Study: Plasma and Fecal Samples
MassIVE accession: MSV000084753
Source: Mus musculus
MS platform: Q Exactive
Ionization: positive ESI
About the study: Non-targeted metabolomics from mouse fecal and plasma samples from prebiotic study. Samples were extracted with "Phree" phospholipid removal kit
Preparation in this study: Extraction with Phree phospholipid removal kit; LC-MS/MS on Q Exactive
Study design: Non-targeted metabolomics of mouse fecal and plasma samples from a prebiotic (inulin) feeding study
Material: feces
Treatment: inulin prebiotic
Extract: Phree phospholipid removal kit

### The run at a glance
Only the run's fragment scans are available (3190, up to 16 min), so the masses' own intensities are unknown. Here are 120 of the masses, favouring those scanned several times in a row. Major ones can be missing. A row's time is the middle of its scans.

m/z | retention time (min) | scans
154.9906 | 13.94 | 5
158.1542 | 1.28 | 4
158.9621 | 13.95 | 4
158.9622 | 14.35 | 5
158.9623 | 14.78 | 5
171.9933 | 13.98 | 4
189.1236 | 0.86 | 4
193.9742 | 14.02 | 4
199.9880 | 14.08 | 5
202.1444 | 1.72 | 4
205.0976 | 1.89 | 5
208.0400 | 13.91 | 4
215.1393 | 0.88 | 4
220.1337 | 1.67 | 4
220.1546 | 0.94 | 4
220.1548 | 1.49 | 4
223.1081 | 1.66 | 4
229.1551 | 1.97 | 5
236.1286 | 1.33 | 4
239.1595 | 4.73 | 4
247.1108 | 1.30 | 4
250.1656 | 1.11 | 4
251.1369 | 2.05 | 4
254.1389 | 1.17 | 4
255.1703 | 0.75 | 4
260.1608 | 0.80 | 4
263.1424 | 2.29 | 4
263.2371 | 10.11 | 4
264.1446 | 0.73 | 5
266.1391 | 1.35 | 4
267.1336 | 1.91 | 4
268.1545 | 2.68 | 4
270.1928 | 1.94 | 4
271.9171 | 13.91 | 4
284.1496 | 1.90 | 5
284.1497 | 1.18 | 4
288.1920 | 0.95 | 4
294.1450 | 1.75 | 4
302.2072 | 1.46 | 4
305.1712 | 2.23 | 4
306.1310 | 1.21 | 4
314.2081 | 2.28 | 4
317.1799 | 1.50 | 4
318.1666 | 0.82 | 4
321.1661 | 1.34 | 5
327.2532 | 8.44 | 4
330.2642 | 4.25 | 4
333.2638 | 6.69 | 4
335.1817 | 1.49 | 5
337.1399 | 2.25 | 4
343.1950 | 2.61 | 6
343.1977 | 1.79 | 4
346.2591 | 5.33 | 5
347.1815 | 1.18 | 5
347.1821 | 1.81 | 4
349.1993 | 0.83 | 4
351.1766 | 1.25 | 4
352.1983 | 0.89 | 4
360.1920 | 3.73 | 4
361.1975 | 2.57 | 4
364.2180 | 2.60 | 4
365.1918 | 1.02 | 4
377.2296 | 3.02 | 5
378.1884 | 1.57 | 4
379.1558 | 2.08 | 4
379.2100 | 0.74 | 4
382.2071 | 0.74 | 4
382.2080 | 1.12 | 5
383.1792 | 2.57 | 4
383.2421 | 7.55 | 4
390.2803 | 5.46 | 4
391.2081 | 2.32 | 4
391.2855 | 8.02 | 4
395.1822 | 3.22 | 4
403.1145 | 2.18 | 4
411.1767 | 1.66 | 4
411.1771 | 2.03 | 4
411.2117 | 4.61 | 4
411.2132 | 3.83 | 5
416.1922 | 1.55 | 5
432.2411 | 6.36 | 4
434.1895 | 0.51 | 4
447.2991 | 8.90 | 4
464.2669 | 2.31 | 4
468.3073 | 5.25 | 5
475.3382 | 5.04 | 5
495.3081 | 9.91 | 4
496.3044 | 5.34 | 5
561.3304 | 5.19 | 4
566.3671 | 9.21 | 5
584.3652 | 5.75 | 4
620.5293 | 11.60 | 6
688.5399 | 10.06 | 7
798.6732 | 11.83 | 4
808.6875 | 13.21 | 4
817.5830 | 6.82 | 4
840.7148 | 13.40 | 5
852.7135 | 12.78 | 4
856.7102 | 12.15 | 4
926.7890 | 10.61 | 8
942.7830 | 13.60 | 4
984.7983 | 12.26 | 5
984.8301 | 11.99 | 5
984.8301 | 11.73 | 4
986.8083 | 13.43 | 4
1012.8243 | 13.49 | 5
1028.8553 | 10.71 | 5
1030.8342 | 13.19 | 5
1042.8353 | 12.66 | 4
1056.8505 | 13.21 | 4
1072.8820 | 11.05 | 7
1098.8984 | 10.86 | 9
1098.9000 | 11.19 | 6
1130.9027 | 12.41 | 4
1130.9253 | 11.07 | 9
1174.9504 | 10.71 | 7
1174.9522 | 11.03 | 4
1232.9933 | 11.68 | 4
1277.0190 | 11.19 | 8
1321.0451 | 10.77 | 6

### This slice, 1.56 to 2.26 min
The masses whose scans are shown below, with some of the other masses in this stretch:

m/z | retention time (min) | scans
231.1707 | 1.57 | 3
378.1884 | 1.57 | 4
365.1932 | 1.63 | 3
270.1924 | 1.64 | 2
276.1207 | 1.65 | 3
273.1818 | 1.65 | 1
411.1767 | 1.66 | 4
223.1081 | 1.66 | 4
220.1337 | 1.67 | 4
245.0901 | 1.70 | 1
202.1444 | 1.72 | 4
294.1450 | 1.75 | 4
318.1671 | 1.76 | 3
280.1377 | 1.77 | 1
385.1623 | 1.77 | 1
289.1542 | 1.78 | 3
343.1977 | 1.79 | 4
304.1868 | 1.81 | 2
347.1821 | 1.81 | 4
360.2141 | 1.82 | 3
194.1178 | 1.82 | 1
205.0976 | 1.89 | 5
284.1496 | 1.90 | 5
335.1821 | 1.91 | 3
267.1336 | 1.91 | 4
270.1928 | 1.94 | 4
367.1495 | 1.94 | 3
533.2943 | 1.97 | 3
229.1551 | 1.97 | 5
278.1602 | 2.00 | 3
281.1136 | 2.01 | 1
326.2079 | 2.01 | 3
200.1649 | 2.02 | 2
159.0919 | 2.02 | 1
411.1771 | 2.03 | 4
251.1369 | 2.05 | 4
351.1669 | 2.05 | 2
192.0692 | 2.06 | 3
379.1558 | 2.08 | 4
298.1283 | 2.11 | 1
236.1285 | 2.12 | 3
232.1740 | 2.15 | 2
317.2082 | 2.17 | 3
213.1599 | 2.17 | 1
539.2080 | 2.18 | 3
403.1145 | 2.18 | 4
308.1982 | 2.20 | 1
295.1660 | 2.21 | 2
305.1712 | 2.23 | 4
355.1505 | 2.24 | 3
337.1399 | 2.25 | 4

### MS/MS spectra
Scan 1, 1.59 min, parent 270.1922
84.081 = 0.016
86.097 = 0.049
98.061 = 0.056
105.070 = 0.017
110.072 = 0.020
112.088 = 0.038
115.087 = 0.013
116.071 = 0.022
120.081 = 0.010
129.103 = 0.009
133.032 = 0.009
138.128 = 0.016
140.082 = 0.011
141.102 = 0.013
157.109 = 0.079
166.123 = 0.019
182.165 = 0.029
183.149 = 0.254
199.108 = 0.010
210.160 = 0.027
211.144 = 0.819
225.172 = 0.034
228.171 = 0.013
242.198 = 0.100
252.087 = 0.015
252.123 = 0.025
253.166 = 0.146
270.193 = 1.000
Likely formula C12H23N5O2 ([M+H]+, ion C12H24N5O2+).
Fragment ions: 86.097 C5H12N+; 98.061 C5H8NO+; 112.088 C5H10N3+; 157.109 C6H13N4O+; 183.149 C10H19N2O+ (C2H5N3O lost); 211.144 C11H19N2O2+ (CH5N3 lost); 225.172 C11H21N4O+ (CH3NO lost); 242.198 C11H24N5O+ (CO lost); 253.166 C12H21N4O2+ (NH3 lost); 270.193 precursor
Structure candidates for C12H23N5O2 [M+H]+, most likely first: cyclo(L-Leu-Arg), CC(C)CC1NC(=O)C(CCCNC(=N)N)NC1=O, p=44%; CCC(C)C1NC(=O)C(CCCNC(=N)N)NC1=O (in silico), p=7%; something else, p=49%

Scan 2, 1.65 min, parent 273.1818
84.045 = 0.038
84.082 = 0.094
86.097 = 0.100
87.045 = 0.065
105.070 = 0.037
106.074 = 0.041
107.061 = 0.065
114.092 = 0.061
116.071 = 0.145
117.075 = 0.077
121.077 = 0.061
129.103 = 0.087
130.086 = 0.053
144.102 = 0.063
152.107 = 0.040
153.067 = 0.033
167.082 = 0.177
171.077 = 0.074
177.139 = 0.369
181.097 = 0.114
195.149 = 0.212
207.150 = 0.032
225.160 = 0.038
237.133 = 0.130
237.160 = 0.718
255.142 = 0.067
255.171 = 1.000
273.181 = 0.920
Best ion formula, uncertain: C13H25N2O4+.
Fragment ions: 84.082 C5H10N+; 86.097 C5H12N+; 87.045 C4H7O2+; 107.061 C6H7N2+; 114.092 C6H12NO+; 116.071 C5H10NO2+; 121.077 C7H9N2+; 129.103 C6H13N2O+; 130.086 C6H12NO2+; 144.102 C7H14NO2+; 152.107 C9H14NO+; 171.077 C7H11N2O3+; 177.139 C11H17N2+; 195.149 C11H19N2O+ (C2H6O3 lost); 237.160 C13H21N2O2+ (2 H2O lost); 255.171 C13H23N2O3+ (H2O lost); 273.181 precursor

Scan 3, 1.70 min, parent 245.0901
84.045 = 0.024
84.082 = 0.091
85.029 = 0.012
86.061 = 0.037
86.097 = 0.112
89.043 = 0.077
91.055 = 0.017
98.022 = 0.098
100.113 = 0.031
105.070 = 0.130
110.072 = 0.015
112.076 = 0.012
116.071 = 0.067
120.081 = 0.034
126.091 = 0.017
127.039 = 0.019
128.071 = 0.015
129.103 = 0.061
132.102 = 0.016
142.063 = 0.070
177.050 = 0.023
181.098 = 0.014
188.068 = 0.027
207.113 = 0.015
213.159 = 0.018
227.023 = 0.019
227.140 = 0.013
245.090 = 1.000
Likely formula C11H14N2O3 ([M+Na]+, ion C11H14N2NaO3+).
Fragment ions: 84.045 C4H6NO+; 84.082 C5H10N+; 85.029 C4H5O2+; 86.061 C4H8NO+; 86.097 C5H12N+; 91.055 C7H7+; 98.022 C2H5NNaO2+; 105.070 C8H9+; 112.076 C6H10NO+; 116.071 C5H10NO2+; 120.081 C8H10N+; 126.091 C7H12NO+; 127.039 C6H7O3+; 128.071 C6H10NO2+; 142.063 C8H9NNa+; 181.098 C9H13N2O2+ (C2HNaO lost); 188.068 C9H11NNaO2+ (C2H3NO lost); 245.090 precursor
Structure candidates for C11H14N2O3 [M+Na]+, most likely first: Glycyl-phenylalanine, NCC(=O)NC(Cc1ccccc1)C(=O)O, p=27%; something else, p=73%

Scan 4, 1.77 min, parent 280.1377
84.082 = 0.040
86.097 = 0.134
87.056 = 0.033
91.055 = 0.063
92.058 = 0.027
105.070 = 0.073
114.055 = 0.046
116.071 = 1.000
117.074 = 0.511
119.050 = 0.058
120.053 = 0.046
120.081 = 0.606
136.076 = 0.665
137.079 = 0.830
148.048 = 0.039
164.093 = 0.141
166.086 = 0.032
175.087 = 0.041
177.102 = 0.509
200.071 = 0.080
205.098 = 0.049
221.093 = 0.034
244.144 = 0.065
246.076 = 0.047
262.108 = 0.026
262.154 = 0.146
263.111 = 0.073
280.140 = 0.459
Tentatively tyrosyl-proline, NC(Cc1ccc(O)cc1)C(=O)N1CCCC1C(=O)O or a related isomer (C14H18N2O4, [M+H]+). What was isolated is the M+1 isotope of that ion.

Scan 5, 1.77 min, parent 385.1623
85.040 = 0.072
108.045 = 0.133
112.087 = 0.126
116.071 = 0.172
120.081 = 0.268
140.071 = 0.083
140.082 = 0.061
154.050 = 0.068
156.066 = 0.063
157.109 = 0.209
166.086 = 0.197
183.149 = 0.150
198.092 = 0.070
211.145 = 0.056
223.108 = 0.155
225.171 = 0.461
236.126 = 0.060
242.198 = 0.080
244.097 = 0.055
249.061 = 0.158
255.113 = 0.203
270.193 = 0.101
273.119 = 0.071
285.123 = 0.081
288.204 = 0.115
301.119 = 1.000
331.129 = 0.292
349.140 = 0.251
Likely formula C17H24N2O8 ([M+H]+, ion C17H25N2O8+). Likely class: Carboxylic acids and derivatives.
Fragment ions: 85.040 C3H5N2O+; 108.045 C6H6NO+; 116.071 C5H10NO2+; 120.081 C8H10N+; 140.071 C7H10NO2+; 154.050 C7H8NO3+; 156.066 C7H10NO3+; 166.086 C9H12NO2+; 183.149 C10H19N2O+; 198.092 C13H12NO+; 211.145 C11H19N2O2+; 223.108 C11H15N2O3+; 244.097 C14H14NO3+; 249.061 C9H13O8+; 255.113 C15H15N2O2+; 285.123 C16H17N2O3+; 301.119 C16H17N2O4+; 331.129 C17H19N2O5+ (3 H2O lost); 349.140 C17H21N2O6+ (2 H2O lost)

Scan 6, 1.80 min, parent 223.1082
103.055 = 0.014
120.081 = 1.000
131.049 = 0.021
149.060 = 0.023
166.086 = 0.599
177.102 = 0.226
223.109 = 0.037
Comes out with scan 3, and together they fit one molecule, C11H14N2O3, as [M+Na]+ there and [M+H]+ here. [M+H]+, C11H14N2O3, NCC(=O)NC(Cc1ccccc1)C(=O)O, Glycyl-L-phenylalanine [level 2]. Class: Organic acids and derivatives > Carboxylic acids and derivatives.
Fragment ions: 103.055 C8H7+; 120.081 C8H10N+ phenylalanine immonium; 131.049 C9H7O+ (C2H8N2O2 lost); 149.060 C9H9O2+ (C2H6N2O lost); 166.086 C9H12NO2+ (C2H3NO lost); 177.102 C10H13N2O+ (CH2O2 lost); 223.109 precursor

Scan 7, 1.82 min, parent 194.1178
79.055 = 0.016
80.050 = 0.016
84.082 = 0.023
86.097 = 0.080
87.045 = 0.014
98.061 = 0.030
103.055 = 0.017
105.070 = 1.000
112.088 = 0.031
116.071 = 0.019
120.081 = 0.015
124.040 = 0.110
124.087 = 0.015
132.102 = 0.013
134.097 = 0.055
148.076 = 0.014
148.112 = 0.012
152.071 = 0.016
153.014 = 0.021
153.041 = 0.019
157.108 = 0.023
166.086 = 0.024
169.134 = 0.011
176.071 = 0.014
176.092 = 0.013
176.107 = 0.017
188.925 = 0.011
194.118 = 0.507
Likely formula C11H15NO2 ([M+H]+, ion C11H16NO2+).
Fragment ions: 86.097 C5H12N+; 105.070 C8H9+ (C3H7NO2 lost); 124.040 C6H6NO2+ (C5H10 lost); 134.097 C9H12N+ (C2H4O2 lost); 194.118 precursor

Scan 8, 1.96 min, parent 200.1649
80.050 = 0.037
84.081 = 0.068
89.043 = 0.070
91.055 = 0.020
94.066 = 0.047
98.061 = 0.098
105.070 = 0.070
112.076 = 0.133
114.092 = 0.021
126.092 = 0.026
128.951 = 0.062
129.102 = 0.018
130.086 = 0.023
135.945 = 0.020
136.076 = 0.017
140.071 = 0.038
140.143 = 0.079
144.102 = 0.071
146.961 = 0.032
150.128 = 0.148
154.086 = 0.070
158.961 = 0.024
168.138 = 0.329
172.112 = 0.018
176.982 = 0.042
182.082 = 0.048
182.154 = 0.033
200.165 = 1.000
The ion is C11H22NO2+.
Fragment ions: 80.050 C5H6N+; 84.081 C5H10N+; 91.055 C7H7+; 94.066 C6H8N+; 98.061 C5H8NO+; 105.070 C8H9+; 112.076 C6H10NO+ (C5H12O lost); 114.092 C6H12NO+ (C5H10O lost); 126.092 C7H12NO+ (C4H10O lost); 130.086 C6H12NO2+ (C5H10 lost); 140.143 C9H18N+ (C2H4O2 lost); 144.102 C7H14NO2+ (C4H8 lost); 150.128 C10H16N+; 168.138 C10H18NO+ (CH4O lost); 182.154 C11H20NO+ (H2O lost); 200.165 precursor

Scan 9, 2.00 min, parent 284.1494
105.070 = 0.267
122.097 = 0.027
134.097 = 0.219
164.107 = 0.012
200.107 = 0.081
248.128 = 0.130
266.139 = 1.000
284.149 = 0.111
Likely formula C14H21NO5 ([M+H]+, ion C14H22NO5+).
Fragment ions: 105.070 C8H9+; 134.097 C9H12N+; 200.107 C13H14NO+; 248.128 C14H18NO3+ (2 H2O lost); 266.139 C14H20NO4+ (H2O lost); 284.149 precursor
Structure candidates for C14H21NO5 [M+H]+, most likely first: 3,4,5,6-tetrahydroxy-2-(2-phenylethylamino)hexanal, O=CC(NCCc1ccccc1)C(O)C(O)C(O)CO, p=14%; OCC1OC(O)(CNCCc2ccccc2)C(O)C1O (in silico), p=5%; OC1COC(O)(CNCCc2ccccc2)C(O)C1O (in silico), p=5%; OCC1(O)OC(CNCCc2ccccc2)C(O)C1O, p=3%; something else, p=73%

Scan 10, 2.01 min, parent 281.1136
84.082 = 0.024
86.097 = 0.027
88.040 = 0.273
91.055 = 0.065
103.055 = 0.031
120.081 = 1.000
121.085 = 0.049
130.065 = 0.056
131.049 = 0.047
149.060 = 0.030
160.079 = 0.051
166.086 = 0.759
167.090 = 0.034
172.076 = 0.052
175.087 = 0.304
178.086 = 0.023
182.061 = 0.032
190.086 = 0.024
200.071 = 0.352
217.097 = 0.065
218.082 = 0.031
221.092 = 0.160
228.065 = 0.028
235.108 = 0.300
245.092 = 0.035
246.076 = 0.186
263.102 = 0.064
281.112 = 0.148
[M+H]+ of Asp-Phe (C13H16N2O5); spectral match. NC(CC(=O)O)C(O)=NC(Cc1ccccc1)C(=O)O Stereochemistry is not determined. Belongs to Carboxylic acids and derivatives.
Fragment ions: 88.040 C3H6NO2+; 91.055 C7H7+ benzyl/tropylium; 103.055 C8H7+; 120.081 C8H10N+ phenylalanine immonium; 130.065 C9H8N+; 131.049 C9H7O+; 149.060 C9H9O2+; 166.086 C9H12NO2+; 172.076 C11H10NO+; 175.087 C10H11N2O+; 182.061 C12H8NO+; 190.086 C11H12NO2+ (C2H5NO3 lost); 200.071 C12H10NO2+; 217.097 C12H13N2O2+ (CH2O2 + H2O lost); 218.082 C12H12NO3+ (CH5NO2 lost); 221.092 C11H13N2O3+ (C2H4O2 lost); 228.065 C13H10NO3+ (2 H2O + NH3 lost); 235.108 C12H15N2O3+ (CH2O2 lost); 245.092 C13H13N2O3+ (2 H2O lost); 246.076 C13H12NO4+ (H2O + NH3 lost); 263.102 C13H15N2O4+ (H2O lost); 281.112 precursor

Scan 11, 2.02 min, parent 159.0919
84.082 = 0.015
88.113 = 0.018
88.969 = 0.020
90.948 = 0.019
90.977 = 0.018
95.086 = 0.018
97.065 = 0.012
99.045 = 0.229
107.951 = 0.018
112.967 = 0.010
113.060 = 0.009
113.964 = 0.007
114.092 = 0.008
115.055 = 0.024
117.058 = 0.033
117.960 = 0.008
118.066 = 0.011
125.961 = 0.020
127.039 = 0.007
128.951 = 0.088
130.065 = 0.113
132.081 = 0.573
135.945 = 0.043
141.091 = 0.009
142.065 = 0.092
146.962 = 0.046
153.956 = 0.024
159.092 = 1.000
The ion is C10H11N2+.
Fragment ions: 115.055 C9H7+ (CH4N2 lost); 130.065 C9H8N+ (CH3N lost); 132.081 C9H10N+ (HCN lost); 142.065 C10H8N+ (NH3 lost); 159.092 precursor

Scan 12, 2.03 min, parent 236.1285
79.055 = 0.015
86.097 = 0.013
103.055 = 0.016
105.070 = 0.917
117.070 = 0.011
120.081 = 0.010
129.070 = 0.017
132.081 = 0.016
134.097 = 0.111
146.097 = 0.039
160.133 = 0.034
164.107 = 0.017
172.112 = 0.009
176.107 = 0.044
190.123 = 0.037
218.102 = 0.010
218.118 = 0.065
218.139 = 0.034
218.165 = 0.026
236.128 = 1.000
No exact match. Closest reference: a known compound, CC(O)C(NCCc1ccccc1)C(=O)O ([M+H]+ 224.1281), shifted by +12.0000 (+C). Ion C13H18NO3+, neutral C13H17NO3. The formula is firmer than the structure.
Fragment ions: 79.055 C6H7+; 105.070 C8H9+; 117.070 C9H9+; 146.097 C10H12N+ (C3H6O3 lost); 164.107 C10H14NO+ (C3H4O2 lost); 172.112 C12H14N+ (CH2O2 + H2O lost); 176.107 C11H14NO+ (C2H4O2 lost); 190.123 C12H16NO+ (CH2O2 lost); 218.118 C13H16NO2+ (H2O lost); 236.128 precursor

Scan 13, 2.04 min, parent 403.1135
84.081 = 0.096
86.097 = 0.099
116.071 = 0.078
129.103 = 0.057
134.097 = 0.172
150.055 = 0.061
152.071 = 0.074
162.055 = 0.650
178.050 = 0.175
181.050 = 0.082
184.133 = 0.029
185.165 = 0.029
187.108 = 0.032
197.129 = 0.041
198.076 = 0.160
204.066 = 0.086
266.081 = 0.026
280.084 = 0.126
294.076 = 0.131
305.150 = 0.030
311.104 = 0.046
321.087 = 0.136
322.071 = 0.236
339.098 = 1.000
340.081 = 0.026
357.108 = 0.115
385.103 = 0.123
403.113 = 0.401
Likely formula C19H18N2O8 ([M+H]+, ion C19H19N2O8+). Likely class: Carboxylic acids and derivatives.
Fragment ions: 84.081 C5H10N+; 86.097 C5H12N+; 116.071 C5H10NO2+; 134.097 C9H12N+; 150.055 C8H8NO2+; 152.071 C8H10NO2+; 162.055 C9H8NO2+; 178.050 C9H8NO3+; 181.050 C9H9O4+; 198.076 C9H12NO4+; 204.066 C11H10NO3+; 280.084 C16H12N2O3+•; 294.076 C17H12NO4+; 311.104 C17H15N2O4+ (C2H4O4 lost); 321.087 C18H13N2O4+; 322.071 C18H12NO5+; 339.098 C18H15N2O5+ (CH2O2 + H2O lost); 357.108 C18H17N2O6+ (CH2O2 lost); 385.103 C19H17N2O7+ (H2O lost); 403.113 precursor

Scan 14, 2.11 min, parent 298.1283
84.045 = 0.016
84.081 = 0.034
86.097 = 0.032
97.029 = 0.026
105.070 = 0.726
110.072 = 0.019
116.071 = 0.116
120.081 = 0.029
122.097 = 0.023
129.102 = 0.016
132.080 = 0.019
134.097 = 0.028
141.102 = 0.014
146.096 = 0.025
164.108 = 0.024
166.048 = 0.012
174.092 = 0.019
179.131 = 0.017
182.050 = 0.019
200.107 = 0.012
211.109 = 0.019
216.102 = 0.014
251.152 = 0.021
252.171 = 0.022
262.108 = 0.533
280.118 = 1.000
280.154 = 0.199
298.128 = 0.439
Likely formula C14H19NO6 ([M+H]+, ion C14H20NO6+). Likely class: Organooxygen compounds.
Fragment ions: 105.070 C8H9+; 116.071 C5H10NO2+; 262.108 C14H16NO4+ (2 H2O lost); 280.118 C14H18NO5+ (H2O lost); 298.128 precursor
Structure candidates for C14H19NO6 [M+H]+, most likely first: O=C(NCCc1ccccc1)C1OC(O)C(O)C(O)C1O (in silico), p=17%; Phenethylamine glucuronide, O=C(O)C1OC(NCCc2ccccc2)C(O)C(O)C1O, p=5%; O=CC(O)C(O)C(O)C(O)C(=O)NCCc1ccccc1 (in silico), p=4%; something else, p=74%

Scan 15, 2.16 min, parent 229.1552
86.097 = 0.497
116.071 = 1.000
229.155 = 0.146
Likely formula C11H20N2O3 ([M+H]+, ion C11H21N2O3+). Likely class: Carboxylic acids and derivatives.
Fragment ions: 86.097 C5H12N+; 116.071 C5H10NO2+; 229.155 precursor
Structure candidates for C11H20N2O3 [M+H]+, most likely first: H-Ile-Pro-OH, CCC(C)C(N)C(=O)N1CCCC1C(=O)O, p=29%; Leucylproline, CC(C)CC(N)C(=O)N1CCCC1C(=O)O, p=17%; something else, p=54%

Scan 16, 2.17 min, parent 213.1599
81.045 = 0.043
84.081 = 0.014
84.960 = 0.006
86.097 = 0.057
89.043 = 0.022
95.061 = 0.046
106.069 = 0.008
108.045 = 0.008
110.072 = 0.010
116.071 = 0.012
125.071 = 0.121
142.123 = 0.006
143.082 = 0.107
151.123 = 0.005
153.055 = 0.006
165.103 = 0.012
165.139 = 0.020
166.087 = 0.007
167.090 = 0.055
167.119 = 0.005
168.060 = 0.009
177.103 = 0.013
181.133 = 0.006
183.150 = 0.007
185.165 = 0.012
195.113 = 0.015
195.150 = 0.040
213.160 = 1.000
The ion is C11H21N2O2+.
Fragment ions: 81.045 C4H5N2+; 84.081 C5H10N+; 86.097 C5H12N+; 95.061 C5H7N2+; 108.045 C6H6NO+; 116.071 C5H10NO2+ (C6H11N lost); 125.071 C6H9N2O+ (C5H12O lost); 142.123 C8H16NO+ (C3H5NO lost); 143.082 C6H11N2O2+ (C5H10 lost); 151.123 C9H15N2+ (C2H6O2 lost); 165.103 C9H13N2O+; 165.139 C10H17N2+ (CH4O2 lost); 167.119 C9H15N2O+ (C2H6O lost); 181.133 C10H17N2O+ (CH4O lost); 183.150 C10H19N2O+ (CH2O lost); 185.165 C10H21N2O+ (CO lost); 195.150 C11H19N2O+ (H2O lost); 213.160 precursor

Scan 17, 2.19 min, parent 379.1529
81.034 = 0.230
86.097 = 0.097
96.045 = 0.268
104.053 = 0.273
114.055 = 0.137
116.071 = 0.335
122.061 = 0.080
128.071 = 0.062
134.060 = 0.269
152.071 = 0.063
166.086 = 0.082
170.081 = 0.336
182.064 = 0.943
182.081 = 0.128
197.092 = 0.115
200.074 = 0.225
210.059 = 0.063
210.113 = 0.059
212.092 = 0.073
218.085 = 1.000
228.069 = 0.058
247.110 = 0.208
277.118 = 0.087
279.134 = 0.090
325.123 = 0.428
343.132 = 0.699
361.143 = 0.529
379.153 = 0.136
Neutral losses: H2O to 361.143, 2 H2O to 343.132, C5H8O4 to 247.110. Ranked ion formulas (unconfirmed): C15H27N2O7S+ 0.50. If right, neutral C15H26N2O7S, [M+H]+. Under C15H27N2O7S+: fragment formulas: 361.143 C15H25N2O6S+, 343.132 C15H23N2O5S+, 325.123 C15H21N2O4S+, 279.134 C14H19N2O4+, 277.118 C14H17N2O4+, 247.110 C10H19N2O3S+, 228.069 C10H14NO3S+, 218.085 C9H16NO3S+, 212.092 C10H14NO4+, 210.113 C11H16NO3+, 200.074 C9H14NO2S+, 197.092 C9H13N2O3+, 182.081 C9H12NO3+, 182.064 C9H12NOS+, 170.081 C8H12NO3+, 166.086 C9H12NO2+, 152.071 C8H10NO2+, 134.060 C8H8NO+, 128.071 C6H10NO2+, 122.061 C7H8NO+, 116.071 C5H10NO2+, 114.055 C5H8NO2+, 104.053 C4H10NS+, 96.045 C5H6NO+, 86.097 C5H12N+, 81.034 C5H5O+.

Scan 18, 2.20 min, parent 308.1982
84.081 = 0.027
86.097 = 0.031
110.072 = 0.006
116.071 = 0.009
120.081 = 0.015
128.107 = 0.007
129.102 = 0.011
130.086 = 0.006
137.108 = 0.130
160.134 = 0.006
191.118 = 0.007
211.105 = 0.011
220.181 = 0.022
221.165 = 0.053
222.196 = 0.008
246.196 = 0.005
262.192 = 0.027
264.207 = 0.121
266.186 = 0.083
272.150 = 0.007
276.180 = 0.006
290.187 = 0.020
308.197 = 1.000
Likely formula C16H25N3O3 ([M+H]+, ion C16H26N3O3+). Likely class: Carboxylic acids and derivatives. This scan alone may not settle the call.
Fragment ions: 84.081 C5H10N+; 86.097 C5H12N+; 110.072 C5H8N3+; 116.071 C5H10NO2+; 120.081 C8H10N+; 128.107 C7H14NO+; 129.102 C6H13N2O+; 130.086 C6H12NO2+; 137.108 C8H13N2+; 160.134 C8H18NO2+; 191.118 C11H15N2O+; 220.181 C13H22N3+ (C3H4O3 lost); 221.165 C13H21N2O+ (C3H5NO2 lost); 222.196 C13H24N3+ (C3H2O3 lost); 246.196 C15H24N3+ (CH2O3 lost); 262.192 C15H24N3O+ (CH2O2 lost); 264.207 C15H26N3O+ (CO2 lost); 266.186 C14H24N3O2+ (C2H2O lost); 290.187 C16H24N3O2+ (H2O lost); 308.197 precursor
Structure candidates for C16H25N3O3 [M+H]+, most likely first: CC(=O)NC(CCCCNCCCc1cccnc1)C(=O)O (in silico), p=12%; CC(=O)NC(CCCCN=c1cc(C)n(C)c(C)c1)C(=O)O (in silico), p=3%; something else, p=85%

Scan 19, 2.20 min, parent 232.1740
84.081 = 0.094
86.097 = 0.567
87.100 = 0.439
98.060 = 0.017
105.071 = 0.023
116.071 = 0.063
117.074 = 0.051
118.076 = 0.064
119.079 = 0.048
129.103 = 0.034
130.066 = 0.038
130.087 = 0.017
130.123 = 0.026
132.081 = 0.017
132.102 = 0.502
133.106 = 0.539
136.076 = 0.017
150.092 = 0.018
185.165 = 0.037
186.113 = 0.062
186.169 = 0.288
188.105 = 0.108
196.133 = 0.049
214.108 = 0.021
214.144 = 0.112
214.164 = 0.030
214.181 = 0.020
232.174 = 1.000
The ion is C11H23N2O3+. What was isolated is the M+1 isotope of that ion.

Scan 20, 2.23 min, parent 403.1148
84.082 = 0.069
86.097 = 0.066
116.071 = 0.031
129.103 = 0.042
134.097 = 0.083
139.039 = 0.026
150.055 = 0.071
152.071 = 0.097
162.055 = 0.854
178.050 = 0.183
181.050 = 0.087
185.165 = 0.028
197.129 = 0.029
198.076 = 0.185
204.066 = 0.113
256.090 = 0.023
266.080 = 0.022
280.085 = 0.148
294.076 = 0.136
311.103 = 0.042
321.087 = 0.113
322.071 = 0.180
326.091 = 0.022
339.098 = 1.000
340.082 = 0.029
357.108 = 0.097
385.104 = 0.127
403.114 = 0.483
Likely formula C19H18N2O8 ([M+H]+, ion C19H19N2O8+). Likely class: Carboxylic acids and derivatives.
Fragment ions: 84.082 C5H10N+; 86.097 C5H12N+; 134.097 C9H12N+; 150.055 C8H8NO2+; 152.071 C8H10NO2+; 162.055 C9H8NO2+; 178.050 C9H8NO3+; 181.050 C9H9O4+; 198.076 C9H12NO4+; 204.066 C11H10NO3+; 280.085 C16H12N2O3+•; 294.076 C17H12NO4+; 311.103 C17H15N2O4+ (C2H4O4 lost); 321.087 C18H13N2O4+; 322.071 C18H12NO5+; 339.098 C18H15N2O5+ (CH2O2 + H2O lost); 357.108 C18H17N2O6+ (CH2O2 lost); 385.104 C19H17N2O7+ (H2O lost); 403.114 precursor

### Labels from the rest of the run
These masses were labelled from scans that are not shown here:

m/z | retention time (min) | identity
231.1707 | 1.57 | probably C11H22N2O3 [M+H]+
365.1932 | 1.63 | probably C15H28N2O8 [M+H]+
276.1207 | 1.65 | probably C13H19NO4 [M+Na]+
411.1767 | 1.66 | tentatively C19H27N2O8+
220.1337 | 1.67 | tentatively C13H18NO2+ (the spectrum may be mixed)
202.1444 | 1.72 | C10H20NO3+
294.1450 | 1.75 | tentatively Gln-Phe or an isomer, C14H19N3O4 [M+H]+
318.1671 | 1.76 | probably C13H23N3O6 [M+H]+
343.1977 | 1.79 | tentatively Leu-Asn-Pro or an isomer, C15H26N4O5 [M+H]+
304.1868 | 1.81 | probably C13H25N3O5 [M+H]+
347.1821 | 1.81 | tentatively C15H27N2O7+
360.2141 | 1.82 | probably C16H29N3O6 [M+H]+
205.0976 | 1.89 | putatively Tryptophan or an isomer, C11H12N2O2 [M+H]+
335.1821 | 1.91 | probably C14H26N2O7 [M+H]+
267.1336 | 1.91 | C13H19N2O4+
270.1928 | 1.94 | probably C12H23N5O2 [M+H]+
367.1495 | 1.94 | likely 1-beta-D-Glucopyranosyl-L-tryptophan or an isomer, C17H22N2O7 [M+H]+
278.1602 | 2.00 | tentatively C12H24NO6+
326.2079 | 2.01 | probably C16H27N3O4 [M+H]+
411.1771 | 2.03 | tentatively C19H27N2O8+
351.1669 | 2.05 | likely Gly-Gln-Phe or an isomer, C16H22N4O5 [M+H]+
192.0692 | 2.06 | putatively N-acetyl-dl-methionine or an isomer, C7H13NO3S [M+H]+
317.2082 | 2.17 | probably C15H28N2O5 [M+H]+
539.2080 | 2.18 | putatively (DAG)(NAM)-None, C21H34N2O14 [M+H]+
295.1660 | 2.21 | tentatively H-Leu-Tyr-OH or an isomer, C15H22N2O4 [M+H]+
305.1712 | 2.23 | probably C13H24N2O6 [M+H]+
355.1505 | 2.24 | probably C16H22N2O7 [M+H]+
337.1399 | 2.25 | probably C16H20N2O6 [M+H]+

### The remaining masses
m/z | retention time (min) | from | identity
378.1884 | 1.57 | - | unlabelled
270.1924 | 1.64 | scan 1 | probably C12H23N5O2 [M+H]+
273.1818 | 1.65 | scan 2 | tentatively C13H25N2O4+
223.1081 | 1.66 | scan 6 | putatively Glycyl-L-phenylalanine, C11H14N2O3 [M+H]+
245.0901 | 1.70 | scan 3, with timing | probably [M+Na]+ of the molecule that gives 223.1081 (putatively Glycyl-L-phenylalanine)
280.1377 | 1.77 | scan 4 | perhaps an isotope peak of C14H19N2O4+
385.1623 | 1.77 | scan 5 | probably C17H24N2O8 [M+H]+
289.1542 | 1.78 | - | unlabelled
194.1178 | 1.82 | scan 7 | probably C11H15NO2 [M+H]+
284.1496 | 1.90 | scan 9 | probably C14H21NO5 [M+H]+
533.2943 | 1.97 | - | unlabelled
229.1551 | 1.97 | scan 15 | probably C11H20N2O3 [M+H]+
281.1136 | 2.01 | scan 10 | putatively Asp-Phe, C13H16N2O5 [M+H]+
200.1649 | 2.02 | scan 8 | C11H22NO2+
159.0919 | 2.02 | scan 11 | C10H11N2+
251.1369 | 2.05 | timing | probably [M+Na]+ of the molecule that gives 229.1551 (C11H20N2O3)
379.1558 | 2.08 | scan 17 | unlabelled
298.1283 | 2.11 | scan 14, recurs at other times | probably C14H19NO6 [M+H]+ (perhaps background, or a peak's tail)
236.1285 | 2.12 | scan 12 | probably C13H17NO3 [M+H]+
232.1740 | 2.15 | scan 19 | perhaps an isotope peak of C11H23N2O3+
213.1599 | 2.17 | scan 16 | C11H21N2O2+
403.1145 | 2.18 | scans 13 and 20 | probably C19H18N2O8 [M+H]+
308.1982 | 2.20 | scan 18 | probably C16H25N3O3 [M+H]+

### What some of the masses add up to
- At 1.66 min, 2 masses probably come from one molecule, putatively Glycyl-L-phenylalanine (C11H14N2O3): 223.1081 [M+H]+ and 245.0901 [M+Na]+.
- At 1.97 min, 2 masses probably come from one molecule, C11H20N2O3: 229.1551 [M+H]+ and 251.1369 [M+Na]+.